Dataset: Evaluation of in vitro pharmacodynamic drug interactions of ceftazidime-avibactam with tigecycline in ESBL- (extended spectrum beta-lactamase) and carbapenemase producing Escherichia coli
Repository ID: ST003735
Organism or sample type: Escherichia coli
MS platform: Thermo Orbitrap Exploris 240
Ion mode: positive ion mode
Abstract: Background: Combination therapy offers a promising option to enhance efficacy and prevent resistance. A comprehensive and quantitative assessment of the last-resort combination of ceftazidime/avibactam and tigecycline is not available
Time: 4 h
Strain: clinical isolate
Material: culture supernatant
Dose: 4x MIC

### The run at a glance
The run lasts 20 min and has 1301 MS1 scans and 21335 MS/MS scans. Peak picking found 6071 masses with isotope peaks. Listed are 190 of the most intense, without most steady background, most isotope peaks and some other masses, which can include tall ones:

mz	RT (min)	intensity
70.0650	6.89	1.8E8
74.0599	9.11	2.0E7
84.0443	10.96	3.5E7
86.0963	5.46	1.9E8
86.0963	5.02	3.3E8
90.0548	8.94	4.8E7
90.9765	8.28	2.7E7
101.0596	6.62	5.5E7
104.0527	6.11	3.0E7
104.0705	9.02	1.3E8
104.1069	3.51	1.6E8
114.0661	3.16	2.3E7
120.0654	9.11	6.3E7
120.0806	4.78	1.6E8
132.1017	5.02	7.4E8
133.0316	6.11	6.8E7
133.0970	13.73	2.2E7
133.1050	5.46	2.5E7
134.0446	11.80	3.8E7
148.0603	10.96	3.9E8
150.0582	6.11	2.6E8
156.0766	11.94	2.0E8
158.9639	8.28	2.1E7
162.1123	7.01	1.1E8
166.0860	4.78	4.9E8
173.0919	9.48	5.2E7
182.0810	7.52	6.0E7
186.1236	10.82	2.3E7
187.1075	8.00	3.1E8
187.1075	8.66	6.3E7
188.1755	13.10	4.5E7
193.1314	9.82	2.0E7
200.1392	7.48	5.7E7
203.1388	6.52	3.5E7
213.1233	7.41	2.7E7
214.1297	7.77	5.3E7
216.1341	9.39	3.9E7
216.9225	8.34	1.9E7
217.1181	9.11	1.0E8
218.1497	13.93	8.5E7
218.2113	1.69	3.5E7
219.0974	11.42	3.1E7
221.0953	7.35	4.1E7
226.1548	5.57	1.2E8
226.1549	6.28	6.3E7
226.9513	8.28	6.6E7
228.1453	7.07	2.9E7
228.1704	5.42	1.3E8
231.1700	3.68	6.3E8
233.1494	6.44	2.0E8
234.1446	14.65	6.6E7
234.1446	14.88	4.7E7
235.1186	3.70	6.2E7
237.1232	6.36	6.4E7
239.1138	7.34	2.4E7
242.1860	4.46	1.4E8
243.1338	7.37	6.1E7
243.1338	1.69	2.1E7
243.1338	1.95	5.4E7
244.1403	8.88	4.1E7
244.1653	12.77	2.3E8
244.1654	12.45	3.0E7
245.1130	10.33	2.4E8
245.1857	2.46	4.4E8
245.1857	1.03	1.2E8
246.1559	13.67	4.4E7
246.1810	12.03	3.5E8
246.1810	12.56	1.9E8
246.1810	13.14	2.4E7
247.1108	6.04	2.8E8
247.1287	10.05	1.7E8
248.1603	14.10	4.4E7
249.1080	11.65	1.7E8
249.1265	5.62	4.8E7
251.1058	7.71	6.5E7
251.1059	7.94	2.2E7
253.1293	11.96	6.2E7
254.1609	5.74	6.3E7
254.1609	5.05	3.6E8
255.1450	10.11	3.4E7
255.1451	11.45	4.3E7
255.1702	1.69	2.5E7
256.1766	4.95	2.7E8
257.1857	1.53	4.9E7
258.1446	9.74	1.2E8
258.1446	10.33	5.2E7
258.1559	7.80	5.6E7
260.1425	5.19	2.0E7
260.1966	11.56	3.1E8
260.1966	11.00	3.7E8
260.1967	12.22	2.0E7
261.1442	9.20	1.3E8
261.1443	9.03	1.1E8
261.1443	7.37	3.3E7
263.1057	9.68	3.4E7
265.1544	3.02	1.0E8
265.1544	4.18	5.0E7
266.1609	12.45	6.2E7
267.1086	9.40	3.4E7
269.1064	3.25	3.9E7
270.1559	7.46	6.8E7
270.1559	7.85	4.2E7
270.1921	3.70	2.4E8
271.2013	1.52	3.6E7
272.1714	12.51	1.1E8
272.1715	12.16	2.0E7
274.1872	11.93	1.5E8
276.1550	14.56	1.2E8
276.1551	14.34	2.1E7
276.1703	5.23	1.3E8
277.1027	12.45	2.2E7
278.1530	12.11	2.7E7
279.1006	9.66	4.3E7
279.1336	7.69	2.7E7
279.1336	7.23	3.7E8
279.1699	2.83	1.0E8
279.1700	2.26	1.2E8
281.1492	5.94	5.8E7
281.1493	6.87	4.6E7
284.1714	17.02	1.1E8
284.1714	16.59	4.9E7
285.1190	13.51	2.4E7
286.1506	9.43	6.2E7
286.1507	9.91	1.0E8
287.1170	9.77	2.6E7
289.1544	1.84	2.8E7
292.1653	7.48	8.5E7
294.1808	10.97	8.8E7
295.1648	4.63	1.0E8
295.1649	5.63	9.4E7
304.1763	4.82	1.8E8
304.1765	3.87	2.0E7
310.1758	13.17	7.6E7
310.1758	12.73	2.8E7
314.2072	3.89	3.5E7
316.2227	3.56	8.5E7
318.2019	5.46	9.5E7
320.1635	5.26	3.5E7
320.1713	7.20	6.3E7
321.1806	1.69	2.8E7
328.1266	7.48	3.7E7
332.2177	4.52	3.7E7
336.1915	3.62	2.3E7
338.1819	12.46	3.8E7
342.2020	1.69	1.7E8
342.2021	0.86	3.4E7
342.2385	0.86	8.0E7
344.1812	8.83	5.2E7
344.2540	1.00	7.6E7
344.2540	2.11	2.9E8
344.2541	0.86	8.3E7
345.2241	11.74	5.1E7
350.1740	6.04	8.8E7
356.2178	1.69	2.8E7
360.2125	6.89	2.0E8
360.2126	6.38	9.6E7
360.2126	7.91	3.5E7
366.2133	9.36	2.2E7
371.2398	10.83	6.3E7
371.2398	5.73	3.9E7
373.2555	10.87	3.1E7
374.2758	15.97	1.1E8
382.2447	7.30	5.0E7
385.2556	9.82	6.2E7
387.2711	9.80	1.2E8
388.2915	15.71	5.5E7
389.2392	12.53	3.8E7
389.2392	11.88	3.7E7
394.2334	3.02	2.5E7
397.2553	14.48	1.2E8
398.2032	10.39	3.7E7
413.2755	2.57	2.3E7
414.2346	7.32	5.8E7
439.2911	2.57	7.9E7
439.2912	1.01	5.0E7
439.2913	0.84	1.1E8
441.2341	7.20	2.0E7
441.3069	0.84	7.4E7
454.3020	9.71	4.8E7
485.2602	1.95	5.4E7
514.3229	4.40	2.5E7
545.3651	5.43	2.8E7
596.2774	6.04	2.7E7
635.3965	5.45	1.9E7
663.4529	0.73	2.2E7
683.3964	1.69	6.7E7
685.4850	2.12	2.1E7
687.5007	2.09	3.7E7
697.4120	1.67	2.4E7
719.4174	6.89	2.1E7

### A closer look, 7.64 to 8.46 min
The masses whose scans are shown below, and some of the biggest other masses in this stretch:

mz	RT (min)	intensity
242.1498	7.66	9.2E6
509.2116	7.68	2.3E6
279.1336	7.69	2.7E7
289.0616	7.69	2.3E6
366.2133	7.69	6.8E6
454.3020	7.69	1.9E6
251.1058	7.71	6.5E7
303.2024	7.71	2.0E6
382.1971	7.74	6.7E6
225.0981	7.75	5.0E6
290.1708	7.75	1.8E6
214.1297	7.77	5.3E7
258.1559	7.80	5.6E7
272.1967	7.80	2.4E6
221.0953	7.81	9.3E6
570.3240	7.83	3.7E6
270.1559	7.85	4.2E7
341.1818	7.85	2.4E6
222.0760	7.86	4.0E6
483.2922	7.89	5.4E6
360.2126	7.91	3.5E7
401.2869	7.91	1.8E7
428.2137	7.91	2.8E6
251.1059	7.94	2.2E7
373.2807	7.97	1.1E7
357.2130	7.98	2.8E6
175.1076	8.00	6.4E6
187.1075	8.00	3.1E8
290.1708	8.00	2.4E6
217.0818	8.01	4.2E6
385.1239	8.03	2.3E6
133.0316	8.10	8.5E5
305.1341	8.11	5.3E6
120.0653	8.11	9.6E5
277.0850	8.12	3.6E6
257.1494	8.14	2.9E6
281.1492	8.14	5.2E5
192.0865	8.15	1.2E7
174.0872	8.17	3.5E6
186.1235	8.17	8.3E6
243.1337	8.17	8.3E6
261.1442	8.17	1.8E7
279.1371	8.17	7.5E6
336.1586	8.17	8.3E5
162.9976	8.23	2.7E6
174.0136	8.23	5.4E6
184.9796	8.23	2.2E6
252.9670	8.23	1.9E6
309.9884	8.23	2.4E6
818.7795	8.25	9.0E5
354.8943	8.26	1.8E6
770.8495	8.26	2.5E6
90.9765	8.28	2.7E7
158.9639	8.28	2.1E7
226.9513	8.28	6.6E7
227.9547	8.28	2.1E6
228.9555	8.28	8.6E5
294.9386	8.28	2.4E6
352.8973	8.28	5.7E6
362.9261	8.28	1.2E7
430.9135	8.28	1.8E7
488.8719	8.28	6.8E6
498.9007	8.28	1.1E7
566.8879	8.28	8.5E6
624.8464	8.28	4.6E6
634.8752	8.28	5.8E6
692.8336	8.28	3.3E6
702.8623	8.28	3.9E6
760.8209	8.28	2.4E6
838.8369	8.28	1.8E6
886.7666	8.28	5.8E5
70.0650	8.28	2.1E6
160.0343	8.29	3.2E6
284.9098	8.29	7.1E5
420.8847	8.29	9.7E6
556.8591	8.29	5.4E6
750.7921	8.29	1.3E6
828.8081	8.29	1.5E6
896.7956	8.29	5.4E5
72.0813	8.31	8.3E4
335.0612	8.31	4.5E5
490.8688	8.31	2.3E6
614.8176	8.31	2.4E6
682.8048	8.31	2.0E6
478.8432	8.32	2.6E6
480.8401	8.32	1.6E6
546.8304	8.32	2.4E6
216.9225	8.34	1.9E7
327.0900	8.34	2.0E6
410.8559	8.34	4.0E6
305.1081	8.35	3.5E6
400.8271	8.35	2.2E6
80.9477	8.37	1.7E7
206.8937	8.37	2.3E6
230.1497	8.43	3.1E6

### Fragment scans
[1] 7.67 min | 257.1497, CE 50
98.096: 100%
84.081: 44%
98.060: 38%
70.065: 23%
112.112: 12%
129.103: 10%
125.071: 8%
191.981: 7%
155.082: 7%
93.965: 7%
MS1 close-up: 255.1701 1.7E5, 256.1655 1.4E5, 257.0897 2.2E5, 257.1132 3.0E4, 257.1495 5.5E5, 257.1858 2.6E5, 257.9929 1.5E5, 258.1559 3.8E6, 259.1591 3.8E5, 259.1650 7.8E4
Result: Low-mass fragments fit 155.082 C7H11N2O2+, 125.071 C6H9N2O+, 112.112 C7H14N+, 98.096 C6H12N+, 98.060 C5H8NO+, 84.081 C5H10N+, 70.065 C4H8N+.

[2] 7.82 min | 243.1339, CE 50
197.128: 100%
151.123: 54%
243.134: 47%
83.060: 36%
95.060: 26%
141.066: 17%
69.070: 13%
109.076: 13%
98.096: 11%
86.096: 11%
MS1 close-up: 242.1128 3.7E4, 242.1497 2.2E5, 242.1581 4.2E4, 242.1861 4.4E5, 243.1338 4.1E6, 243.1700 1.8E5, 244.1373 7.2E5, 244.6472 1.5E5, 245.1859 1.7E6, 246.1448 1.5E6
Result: Likely formula C11H18N2O4 ([M+H]+, ion C11H19N2O4+). Class: Carboxylic acids and derivatives.
Peak assignments:
  69.070 C5H9+
  83.060 C4H7N2+
  86.096 C5H12N+
  95.060 C5H7N2+
  98.096 C6H12N+
  109.076 C6H9N2+
  141.066 C6H9N2O2+
  151.123 C9H15N2+ loss of C2H4O4
  197.128 C10H17N2O2+ loss of CH2O2
  243.134 precursor

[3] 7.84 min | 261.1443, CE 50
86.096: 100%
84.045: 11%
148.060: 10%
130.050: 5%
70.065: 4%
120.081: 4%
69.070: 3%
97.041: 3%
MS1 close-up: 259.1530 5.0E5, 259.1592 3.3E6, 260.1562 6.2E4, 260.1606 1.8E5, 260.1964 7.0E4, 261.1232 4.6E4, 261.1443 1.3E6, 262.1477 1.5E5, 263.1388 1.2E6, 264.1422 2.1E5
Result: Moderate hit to Leu-Glu, CC(C)CC(N)C(=O)NC(CCC(=O)O)C(=O)O; C11H20N2O5 as [M+H]+. The formula is firmer than the structure. The spectrum does not separate it from Isoleucylglutamate (CCC(C)C(N)C(=O)NC(CCC(=O)O)C(=O)O). (Organic acids and derivatives > Carboxylic acids and derivatives).
Peak assignments:
  69.070 C5H9+
  70.065 C4H8N+
  84.045 C4H6NO+
  86.096 C5H12N+
  130.050 C5H8NO3+
  148.060 C5H10NO4+

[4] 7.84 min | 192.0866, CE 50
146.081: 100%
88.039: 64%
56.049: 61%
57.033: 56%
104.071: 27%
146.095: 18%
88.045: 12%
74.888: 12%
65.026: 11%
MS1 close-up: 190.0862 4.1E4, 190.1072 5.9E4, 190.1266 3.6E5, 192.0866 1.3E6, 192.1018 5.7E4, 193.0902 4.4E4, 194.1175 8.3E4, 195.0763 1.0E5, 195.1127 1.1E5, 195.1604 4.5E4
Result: Likely formula C7H13NO5 ([M+H]+, ion C7H14NO5+). Class: Carboxylic acids and derivatives.
Candidates for C7H13NO5 [M+H]+, with the chance of each:
  CC1(C(=O)O)NC(CO)(CO)CO1 34%
  other 66%
Peak assignments:
  56.049 C3H6N+
  57.033 C3H5O+
  65.026 C4H3N+•
  88.039 C3H6NO2+
  104.071 C4H10NO2+ loss of C3H4O3
  146.081 C6H12NO3+ loss of CH2O2

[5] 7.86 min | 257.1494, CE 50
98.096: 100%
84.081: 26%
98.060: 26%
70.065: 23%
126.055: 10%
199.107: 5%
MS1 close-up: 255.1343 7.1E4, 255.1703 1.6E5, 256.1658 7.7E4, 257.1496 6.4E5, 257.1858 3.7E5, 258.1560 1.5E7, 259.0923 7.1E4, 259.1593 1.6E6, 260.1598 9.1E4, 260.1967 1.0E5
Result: Likely formula C12H20N2O4 ([M+H]+, ion C12H21N2O4+). Class: Carboxylic acids and derivatives.
Candidates for C12H20N2O4 [M+H]+, with the chance of each:
  CCC(C)C(NC(=O)CN1CCCC1=O)C(=O)O 10%
  CC(C)CC(NC(=O)C1CCCN1C=O)C(=O)O (in silico) 6%
  CCC(C)C(NC(=O)C1CCCN1C=O)C(=O)O (in silico) 5%
  CC(C)CC(NC(=O)CN1CCCC1=O)C(=O)O 3%
  other 76%
Peak assignments:
  70.065 C4H8N+
  84.081 C5H10N+
  98.060 C5H8NO+
  98.096 C6H12N+
  126.055 C6H8NO2+

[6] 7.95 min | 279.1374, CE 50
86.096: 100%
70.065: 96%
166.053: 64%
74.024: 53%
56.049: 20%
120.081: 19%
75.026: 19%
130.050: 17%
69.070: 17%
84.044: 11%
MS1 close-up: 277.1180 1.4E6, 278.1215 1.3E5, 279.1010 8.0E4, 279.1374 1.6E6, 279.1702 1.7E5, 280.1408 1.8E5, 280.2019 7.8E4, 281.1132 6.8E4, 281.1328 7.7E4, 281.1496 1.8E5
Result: Likely formula C11H22N2O4S ([M+H]+, ion C11H23N2O4S+). Class: Carboxylic acids and derivatives.
Candidates for C11H22N2O4S [M+H]+, with the chance of each:
  Ile-Met(O), CCC(C)C(N)C(=O)NC(CC[S+](C)[O-])C(=O)O 32%
  CC(C)CC(N)C(=O)NC(CCS(C)=O)C(=O)O 9%
  other 59%
Peak assignments:
  56.049 C3H6N+
  69.070 C5H9+
  70.065 C4H8N+
  74.024 C2H4NO2+
  84.044 C4H6NO+
  86.096 C5H12N+
  120.081 C8H10N+
  130.050 C5H8NO3+
  166.053 C5H12NO3S+

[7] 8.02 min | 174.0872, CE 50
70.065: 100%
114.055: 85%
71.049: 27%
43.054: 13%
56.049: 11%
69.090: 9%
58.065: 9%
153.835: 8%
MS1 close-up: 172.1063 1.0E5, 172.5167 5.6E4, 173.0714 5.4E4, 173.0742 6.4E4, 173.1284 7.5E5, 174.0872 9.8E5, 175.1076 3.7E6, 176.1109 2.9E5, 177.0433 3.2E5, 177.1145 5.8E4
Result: [M+H]+ of C6H11N3O3; best candidate, uncertain: 2-oxoarginine, N=C(N)NCCCC(=O)C(=O)O. Class: Carboxylic acids and derivatives.
Candidates for C6H11N3O3 [M+H]+, with the chance of each:
  2-oxoarginine, N=C(N)NCCCC(=O)C(=O)O 68%
  other 32%
Peak assignments:
  43.054 C3H7+
  56.049 C3H6N+
  58.065 C3H8N+
  70.065 C4H8N+
  71.049 C4H7O+
  114.055 C5H8NO2+ loss of CH4N2O

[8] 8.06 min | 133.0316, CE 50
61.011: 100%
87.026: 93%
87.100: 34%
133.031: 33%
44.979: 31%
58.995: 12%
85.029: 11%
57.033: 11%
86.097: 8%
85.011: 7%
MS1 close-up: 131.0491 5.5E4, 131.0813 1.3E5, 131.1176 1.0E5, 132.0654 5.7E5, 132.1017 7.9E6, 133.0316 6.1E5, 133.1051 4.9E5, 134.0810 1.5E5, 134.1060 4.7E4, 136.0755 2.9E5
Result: Likely formula C5H8O2S ([M+H]+, ion C5H9O2S+).
Candidates for C5H8O2S [M+H]+, with the chance of each:
  3-methylsulfanyloxolan-2-one, CSC1CCOC1=O 19%
  other 81%
Peak assignments:
  44.979 CHS+ loss of C4H8O2
  57.033 C3H5O+ loss of C2H4OS
  58.995 C2H3S+ loss of C3H6O2
  61.011 C2H5S+ loss of C3H4O2
  85.011 C4H5S+ loss of CH4O2
  85.029 C4H5O2+ loss of CH4S
  87.026 C4H7S+ loss of CH2O2
  133.031 precursor

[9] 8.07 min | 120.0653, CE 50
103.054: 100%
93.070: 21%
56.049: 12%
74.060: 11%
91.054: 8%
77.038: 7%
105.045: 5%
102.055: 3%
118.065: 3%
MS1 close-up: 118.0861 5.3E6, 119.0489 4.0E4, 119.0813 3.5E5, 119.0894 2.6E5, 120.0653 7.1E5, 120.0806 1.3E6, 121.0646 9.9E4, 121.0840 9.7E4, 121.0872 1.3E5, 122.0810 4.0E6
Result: The ion is C4H10NO3+. The spectrum may be mixed.

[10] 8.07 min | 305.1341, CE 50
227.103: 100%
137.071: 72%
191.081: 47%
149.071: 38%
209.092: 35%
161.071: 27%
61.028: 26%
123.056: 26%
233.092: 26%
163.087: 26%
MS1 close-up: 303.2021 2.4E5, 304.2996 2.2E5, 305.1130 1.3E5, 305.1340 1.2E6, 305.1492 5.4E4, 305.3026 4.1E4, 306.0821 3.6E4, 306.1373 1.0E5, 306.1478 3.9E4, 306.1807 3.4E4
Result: Likely Deoxyfructosazine, OCC(O)C(O)Cc1cnc(C(O)C(O)C(O)CO)cn1 or a close isomer (C12H20N2O7, [M+H]+). Class: Diazines.
Candidates for C12H20N2O7 [M+H]+, with the chance of each:
  Deoxyfructosazine, OCC(O)C(O)Cc1cnc(C(O)C(O)C(O)CO)cn1 30%
  OCC(O)C(O)Cc1cncc(C(O)C(O)C(O)CO)n1 11%
  other 59%
Peak assignments:
  61.028 C2H5O2+
  123.056 C6H7N2O+
  137.071 C7H9N2O+
  149.071 C8H9N2O+
  161.071 C9H9N2O+
  163.087 C9H11N2O+
  191.081 C10H11N2O2+
  209.092 C10H13N2O3+
  227.103 C10H15N2O4+ loss of C2H6O3
  233.092 C12H13N2O3+

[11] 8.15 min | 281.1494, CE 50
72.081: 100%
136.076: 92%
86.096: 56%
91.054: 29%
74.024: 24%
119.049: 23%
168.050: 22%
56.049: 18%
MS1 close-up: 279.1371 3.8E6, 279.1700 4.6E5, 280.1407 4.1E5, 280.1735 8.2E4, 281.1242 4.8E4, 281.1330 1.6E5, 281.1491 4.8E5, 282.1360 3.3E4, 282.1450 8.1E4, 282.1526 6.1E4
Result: [M+H]+ of C14H20N2O4; a weak lead is Tyrosyl-Valine, CC(C)C(NC(=O)C(N)Cc1ccc(O)cc1)C(=O)O or something close to it. Class: Carboxylic acids and derivatives.
Peak assignments:
  56.049 C3H6N+
  72.081 C4H10N+
  74.024 C2H4NO2+
  86.096 C5H12N+
  91.054 C7H7+
  119.049 C8H7O+
  136.076 C8H10NO+

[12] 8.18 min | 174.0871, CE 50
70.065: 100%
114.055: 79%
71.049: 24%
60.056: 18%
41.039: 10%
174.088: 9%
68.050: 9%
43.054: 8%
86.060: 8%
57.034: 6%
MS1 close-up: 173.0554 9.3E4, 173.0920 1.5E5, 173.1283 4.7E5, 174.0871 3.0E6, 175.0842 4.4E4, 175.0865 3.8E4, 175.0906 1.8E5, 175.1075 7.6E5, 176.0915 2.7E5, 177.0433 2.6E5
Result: Likely formula C6H11N3O3 ([M+H]+, ion C6H12N3O3+). Class: Carboxylic acids and derivatives.
Candidates for C6H11N3O3 [M+H]+, with the chance of each:
  2-oxoarginine, N=C(N)NCCCC(=O)C(=O)O 48%
  5-(hydrazinylmethylideneamino)-2-oxopentanoic acid, NN=CNCCCC(=O)C(=O)O 4%
  other 48%
Peak assignments:
  41.039 C3H5+
  43.054 C3H7+
  57.034 C3H5O+
  68.050 C4H6N+
  70.065 C4H8N+
  71.049 C4H7O+
  86.060 C4H8NO+ loss of C2H4N2O2
  114.055 C5H8NO2+ loss of CH4N2O
  174.088 precursor

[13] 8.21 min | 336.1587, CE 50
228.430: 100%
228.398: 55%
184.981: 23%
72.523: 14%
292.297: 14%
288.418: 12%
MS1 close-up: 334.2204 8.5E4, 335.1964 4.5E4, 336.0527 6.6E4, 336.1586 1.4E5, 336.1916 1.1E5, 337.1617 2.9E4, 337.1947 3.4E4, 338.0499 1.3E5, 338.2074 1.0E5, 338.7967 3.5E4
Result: The ion is C13H26N3O5S+. This scan alone may not settle the call. Much of the strong signal is not assigned to this ion. The spectrum may be mixed.

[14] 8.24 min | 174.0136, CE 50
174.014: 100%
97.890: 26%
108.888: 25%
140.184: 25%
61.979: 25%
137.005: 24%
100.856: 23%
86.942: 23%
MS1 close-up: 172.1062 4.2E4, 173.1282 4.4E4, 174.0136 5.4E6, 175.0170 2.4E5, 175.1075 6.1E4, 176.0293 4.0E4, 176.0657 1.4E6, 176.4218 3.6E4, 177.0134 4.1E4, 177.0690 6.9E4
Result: Likely inorganic or metal-containing ion.

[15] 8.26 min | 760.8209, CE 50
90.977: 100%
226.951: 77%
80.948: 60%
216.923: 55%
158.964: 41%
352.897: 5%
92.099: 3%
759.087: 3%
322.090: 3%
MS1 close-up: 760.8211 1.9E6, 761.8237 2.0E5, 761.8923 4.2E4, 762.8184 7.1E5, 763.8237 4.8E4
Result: Reads as salt cluster ion (C10H10O20ClNa12+).

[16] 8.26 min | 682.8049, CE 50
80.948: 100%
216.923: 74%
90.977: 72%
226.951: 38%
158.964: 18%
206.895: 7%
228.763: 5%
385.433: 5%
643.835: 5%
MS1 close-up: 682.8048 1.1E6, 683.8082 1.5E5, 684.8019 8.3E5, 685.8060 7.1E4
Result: Likely inorganic or metal-containing ion.

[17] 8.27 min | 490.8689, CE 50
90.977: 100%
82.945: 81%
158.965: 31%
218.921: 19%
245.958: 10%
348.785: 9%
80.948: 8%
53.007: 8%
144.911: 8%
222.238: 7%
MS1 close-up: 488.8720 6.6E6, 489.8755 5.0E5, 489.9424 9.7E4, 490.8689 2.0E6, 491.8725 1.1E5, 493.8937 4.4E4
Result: Likely inorganic or metal-containing ion.

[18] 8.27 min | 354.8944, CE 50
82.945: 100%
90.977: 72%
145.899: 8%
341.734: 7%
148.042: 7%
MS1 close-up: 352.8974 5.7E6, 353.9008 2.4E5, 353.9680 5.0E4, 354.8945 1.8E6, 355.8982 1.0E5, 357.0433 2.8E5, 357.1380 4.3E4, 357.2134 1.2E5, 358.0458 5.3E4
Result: Likely inorganic or metal-containing ion.

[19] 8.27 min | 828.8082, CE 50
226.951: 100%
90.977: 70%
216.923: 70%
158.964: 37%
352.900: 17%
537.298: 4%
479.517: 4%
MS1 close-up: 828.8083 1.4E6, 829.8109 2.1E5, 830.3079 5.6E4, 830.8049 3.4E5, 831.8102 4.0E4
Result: Reads as salt cluster ion (C11H11O22ClNa13+).

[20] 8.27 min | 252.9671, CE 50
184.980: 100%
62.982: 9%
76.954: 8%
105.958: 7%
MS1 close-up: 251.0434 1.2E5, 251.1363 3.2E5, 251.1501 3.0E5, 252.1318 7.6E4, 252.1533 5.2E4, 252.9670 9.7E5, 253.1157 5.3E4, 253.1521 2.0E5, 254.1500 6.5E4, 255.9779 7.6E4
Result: Likely inorganic or metal-containing ion.

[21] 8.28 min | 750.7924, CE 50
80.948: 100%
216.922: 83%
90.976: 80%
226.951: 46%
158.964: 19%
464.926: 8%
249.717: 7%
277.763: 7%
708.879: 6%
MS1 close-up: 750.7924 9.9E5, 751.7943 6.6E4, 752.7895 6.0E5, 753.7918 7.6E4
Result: Reads as salt cluster ion (C9H9O18Cl2Na12+).

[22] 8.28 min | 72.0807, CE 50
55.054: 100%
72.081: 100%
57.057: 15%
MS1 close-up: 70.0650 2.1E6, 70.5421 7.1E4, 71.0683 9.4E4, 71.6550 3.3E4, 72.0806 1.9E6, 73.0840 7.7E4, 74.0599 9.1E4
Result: The ion is C4H10N+. May be an in-source fragment.
Peak assignments:
  55.054 C4H7+ loss of NH3
  72.081 precursor

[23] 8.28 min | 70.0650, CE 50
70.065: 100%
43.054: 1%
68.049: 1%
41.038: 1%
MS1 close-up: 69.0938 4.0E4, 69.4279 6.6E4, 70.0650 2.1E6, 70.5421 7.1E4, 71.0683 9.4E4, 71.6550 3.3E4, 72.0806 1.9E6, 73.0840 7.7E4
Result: The ion is C4H8N+.
Peak assignments:
  41.038 C3H5+ loss of CH3N
  43.054 C3H7+ loss of HCN
  70.065 precursor

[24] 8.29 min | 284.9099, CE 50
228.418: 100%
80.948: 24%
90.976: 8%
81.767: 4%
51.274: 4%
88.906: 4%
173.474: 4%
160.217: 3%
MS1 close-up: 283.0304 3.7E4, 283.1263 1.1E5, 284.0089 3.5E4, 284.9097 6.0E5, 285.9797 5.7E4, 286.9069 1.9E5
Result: Reads as salt cluster ion (C3H3O6ClNa5+). This scan alone may not settle the call.

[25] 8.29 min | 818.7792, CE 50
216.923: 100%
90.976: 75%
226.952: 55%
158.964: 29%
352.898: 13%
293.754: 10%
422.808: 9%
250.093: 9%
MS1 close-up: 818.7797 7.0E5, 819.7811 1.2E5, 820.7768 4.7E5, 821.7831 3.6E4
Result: Reads as salt cluster ion (C10H10O20Cl2Na13+).

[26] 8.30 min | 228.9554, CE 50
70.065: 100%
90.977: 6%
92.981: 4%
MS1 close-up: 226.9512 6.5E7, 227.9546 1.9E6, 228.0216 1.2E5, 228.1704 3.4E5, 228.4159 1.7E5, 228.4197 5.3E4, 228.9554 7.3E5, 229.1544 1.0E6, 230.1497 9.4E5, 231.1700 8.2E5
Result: Likely inorganic or metal-containing ion. This scan alone may not settle the call. The spectrum may be mixed.

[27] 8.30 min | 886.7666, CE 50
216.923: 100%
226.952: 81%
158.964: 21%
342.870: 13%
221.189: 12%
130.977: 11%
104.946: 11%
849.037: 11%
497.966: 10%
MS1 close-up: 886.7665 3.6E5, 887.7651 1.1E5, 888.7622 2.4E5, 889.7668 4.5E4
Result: Reads as salt cluster ion (C11H11O22Cl2Na14+).

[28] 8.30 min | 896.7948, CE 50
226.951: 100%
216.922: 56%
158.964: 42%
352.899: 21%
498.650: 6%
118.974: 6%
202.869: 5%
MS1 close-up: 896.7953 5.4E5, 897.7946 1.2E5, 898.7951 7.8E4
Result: Reads as salt cluster ion (C12H12O24ClNa14+).

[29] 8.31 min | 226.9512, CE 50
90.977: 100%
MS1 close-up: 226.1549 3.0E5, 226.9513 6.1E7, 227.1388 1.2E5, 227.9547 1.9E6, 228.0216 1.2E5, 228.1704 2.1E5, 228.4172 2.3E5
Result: Likely salt cluster ion. This scan alone may not settle the call.

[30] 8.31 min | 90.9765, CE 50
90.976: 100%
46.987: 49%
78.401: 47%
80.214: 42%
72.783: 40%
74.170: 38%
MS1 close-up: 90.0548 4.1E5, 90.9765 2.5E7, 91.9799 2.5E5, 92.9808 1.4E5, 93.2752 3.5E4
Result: Likely salt cluster ion. This scan alone may not settle the call.

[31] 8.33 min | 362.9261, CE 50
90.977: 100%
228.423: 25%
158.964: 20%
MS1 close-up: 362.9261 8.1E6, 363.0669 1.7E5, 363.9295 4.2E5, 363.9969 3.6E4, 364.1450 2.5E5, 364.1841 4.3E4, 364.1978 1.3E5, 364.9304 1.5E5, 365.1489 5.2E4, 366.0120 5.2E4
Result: Likely salt cluster ion. This scan alone may not settle the call.

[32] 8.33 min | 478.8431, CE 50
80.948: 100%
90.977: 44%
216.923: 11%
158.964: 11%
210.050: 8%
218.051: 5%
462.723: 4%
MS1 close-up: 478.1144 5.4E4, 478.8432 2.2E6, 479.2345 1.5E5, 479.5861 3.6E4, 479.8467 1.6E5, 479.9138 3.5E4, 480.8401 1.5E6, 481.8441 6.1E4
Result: Likely inorganic or metal-containing ion.

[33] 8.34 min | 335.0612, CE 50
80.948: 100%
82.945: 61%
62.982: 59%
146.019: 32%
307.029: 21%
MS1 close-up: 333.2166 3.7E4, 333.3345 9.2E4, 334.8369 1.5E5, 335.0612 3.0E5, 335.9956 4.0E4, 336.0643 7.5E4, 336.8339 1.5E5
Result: Likely inorganic or metal-containing ion.

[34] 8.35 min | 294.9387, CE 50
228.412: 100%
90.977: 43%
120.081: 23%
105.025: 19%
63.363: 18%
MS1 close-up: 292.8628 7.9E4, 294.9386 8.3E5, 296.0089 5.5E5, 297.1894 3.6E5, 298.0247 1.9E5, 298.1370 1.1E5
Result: Likely salt cluster ion. This scan alone may not settle the call.

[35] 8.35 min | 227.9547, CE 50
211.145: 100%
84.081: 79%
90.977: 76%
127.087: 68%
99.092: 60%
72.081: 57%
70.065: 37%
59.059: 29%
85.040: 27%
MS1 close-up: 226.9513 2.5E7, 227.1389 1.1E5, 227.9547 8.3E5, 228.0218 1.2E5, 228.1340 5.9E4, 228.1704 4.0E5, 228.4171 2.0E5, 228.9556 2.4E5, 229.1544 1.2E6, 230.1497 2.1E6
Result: Likely inorganic or metal-containing ion. This scan alone may not settle the call.

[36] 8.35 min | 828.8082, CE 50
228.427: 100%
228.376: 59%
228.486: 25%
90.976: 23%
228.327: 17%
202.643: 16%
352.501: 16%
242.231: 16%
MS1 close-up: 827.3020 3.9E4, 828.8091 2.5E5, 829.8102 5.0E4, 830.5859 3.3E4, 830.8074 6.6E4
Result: Reads as salt cluster ion (C11H11O22ClNa13+). This scan alone may not settle the call.

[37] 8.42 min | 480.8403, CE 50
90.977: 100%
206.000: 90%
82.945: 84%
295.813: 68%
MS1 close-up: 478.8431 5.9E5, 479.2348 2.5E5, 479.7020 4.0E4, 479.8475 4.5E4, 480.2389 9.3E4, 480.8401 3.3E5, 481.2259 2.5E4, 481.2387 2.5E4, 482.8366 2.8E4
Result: Likely inorganic or metal-containing ion.

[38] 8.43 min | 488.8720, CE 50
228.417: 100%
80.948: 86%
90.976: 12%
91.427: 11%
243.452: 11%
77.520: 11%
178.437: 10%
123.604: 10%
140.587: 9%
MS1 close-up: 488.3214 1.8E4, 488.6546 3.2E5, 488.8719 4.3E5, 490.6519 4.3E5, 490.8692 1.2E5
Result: Reads as salt cluster ion (C6O6ClF9Na5+).

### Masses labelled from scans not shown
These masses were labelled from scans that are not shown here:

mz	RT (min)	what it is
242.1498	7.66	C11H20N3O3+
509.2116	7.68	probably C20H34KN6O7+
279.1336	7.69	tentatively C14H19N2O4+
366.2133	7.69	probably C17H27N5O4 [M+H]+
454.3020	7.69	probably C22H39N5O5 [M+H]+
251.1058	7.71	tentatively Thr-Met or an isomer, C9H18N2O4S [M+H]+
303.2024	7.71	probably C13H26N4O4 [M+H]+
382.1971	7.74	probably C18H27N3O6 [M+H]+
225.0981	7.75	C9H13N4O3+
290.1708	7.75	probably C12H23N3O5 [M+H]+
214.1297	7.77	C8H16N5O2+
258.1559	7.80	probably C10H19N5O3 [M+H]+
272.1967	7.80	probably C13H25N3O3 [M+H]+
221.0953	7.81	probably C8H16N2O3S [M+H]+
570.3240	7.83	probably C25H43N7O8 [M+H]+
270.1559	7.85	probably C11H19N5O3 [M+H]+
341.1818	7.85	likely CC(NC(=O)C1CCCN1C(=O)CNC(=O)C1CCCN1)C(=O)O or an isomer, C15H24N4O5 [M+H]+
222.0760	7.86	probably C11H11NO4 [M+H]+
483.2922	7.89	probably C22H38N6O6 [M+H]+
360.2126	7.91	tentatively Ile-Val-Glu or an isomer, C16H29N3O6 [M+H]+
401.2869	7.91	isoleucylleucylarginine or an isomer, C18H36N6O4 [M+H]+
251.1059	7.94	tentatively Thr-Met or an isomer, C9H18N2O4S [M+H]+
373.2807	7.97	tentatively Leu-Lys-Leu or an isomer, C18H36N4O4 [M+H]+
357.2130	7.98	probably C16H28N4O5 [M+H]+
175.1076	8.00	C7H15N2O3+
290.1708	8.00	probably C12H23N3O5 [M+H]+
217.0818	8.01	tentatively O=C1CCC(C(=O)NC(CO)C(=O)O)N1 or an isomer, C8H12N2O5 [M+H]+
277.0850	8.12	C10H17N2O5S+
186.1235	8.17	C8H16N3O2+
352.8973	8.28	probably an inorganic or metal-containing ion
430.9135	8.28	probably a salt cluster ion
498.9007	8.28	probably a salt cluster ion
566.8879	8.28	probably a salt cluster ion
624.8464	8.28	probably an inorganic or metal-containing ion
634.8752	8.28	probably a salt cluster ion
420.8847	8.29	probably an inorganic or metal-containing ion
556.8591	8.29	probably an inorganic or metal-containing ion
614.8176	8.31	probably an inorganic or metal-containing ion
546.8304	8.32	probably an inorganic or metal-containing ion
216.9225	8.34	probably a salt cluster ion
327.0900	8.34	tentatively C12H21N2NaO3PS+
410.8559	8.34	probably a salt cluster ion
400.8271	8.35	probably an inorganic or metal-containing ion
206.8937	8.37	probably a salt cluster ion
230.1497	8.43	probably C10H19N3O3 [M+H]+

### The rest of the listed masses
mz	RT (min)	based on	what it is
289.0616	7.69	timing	probably [M+K]+ of the molecule that gives 251.1058 (tentatively Thr-Met or an isomer)
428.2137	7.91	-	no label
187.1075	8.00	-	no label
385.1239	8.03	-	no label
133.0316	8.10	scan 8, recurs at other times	probably C5H8O2S [M+H]+ (perhaps background, or a peak's tail)
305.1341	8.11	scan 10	likely Deoxyfructosazine or an isomer, C12H20N2O7 [M+H]+
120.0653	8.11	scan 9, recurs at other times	probably C4H10NO3+ (the spectrum may be mixed) (perhaps background, or a peak's tail)
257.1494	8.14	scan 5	probably C12H20N2O4 [M+H]+
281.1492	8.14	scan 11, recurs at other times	tentatively Tyrosyl-Valine or an isomer, C14H20N2O4 [M+H]+ (perhaps background, or a peak's tail)
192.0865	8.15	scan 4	probably C7H13NO5 [M+H]+
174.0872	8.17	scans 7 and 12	tentatively 2-oxoarginine, C6H11N3O3 [M+H]+
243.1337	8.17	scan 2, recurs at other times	probably C11H18N2O4 [M+H]+ (perhaps background, or a peak's tail)
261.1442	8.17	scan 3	tentatively Leu-Glu or an isomer, C11H20N2O5 [M+H]+
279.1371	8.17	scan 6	probably C11H22N2O4S [M+H]+
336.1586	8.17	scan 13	probably C13H26N3O5S+ (the spectrum may be mixed)
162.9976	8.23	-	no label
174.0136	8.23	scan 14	probably an inorganic or metal-containing ion
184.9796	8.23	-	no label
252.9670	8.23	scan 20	probably an inorganic or metal-containing ion
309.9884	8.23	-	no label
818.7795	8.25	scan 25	probably a salt cluster ion
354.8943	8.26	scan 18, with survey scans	probably an isotope peak of 352.8973
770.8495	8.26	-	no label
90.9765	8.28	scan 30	probably a salt cluster ion
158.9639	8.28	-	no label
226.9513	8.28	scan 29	probably a salt cluster ion
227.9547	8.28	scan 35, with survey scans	probably an isotope peak of 226.9513
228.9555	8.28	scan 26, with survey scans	probably an isotope peak of 226.9513
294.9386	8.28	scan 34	probably a salt cluster ion
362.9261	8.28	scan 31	probably a salt cluster ion
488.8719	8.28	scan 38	probably a salt cluster ion
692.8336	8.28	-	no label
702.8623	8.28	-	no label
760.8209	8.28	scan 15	probably a salt cluster ion
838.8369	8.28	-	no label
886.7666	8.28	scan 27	probably a salt cluster ion
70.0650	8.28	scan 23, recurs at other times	C4H8N+ (perhaps background, or a peak's tail)
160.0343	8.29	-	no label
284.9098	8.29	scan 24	probably a salt cluster ion
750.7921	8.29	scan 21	probably a salt cluster ion
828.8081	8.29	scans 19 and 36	probably a salt cluster ion
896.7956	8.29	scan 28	probably a salt cluster ion
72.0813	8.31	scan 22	C4H10N+
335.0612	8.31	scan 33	probably an inorganic or metal-containing ion
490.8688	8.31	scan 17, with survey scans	probably an isotope peak of 488.8719
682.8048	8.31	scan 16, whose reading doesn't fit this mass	no label
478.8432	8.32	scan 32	probably an inorganic or metal-containing ion
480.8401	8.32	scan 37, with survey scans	probably an isotope peak of 478.8432
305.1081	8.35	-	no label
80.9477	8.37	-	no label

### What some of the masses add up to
- At 7.71 min, 2 masses probably come from one molecule, tentatively Thr-Met or an isomer (C9H18N2O4S): 251.1058 [M+H]+ and 289.0616 [M+K]+.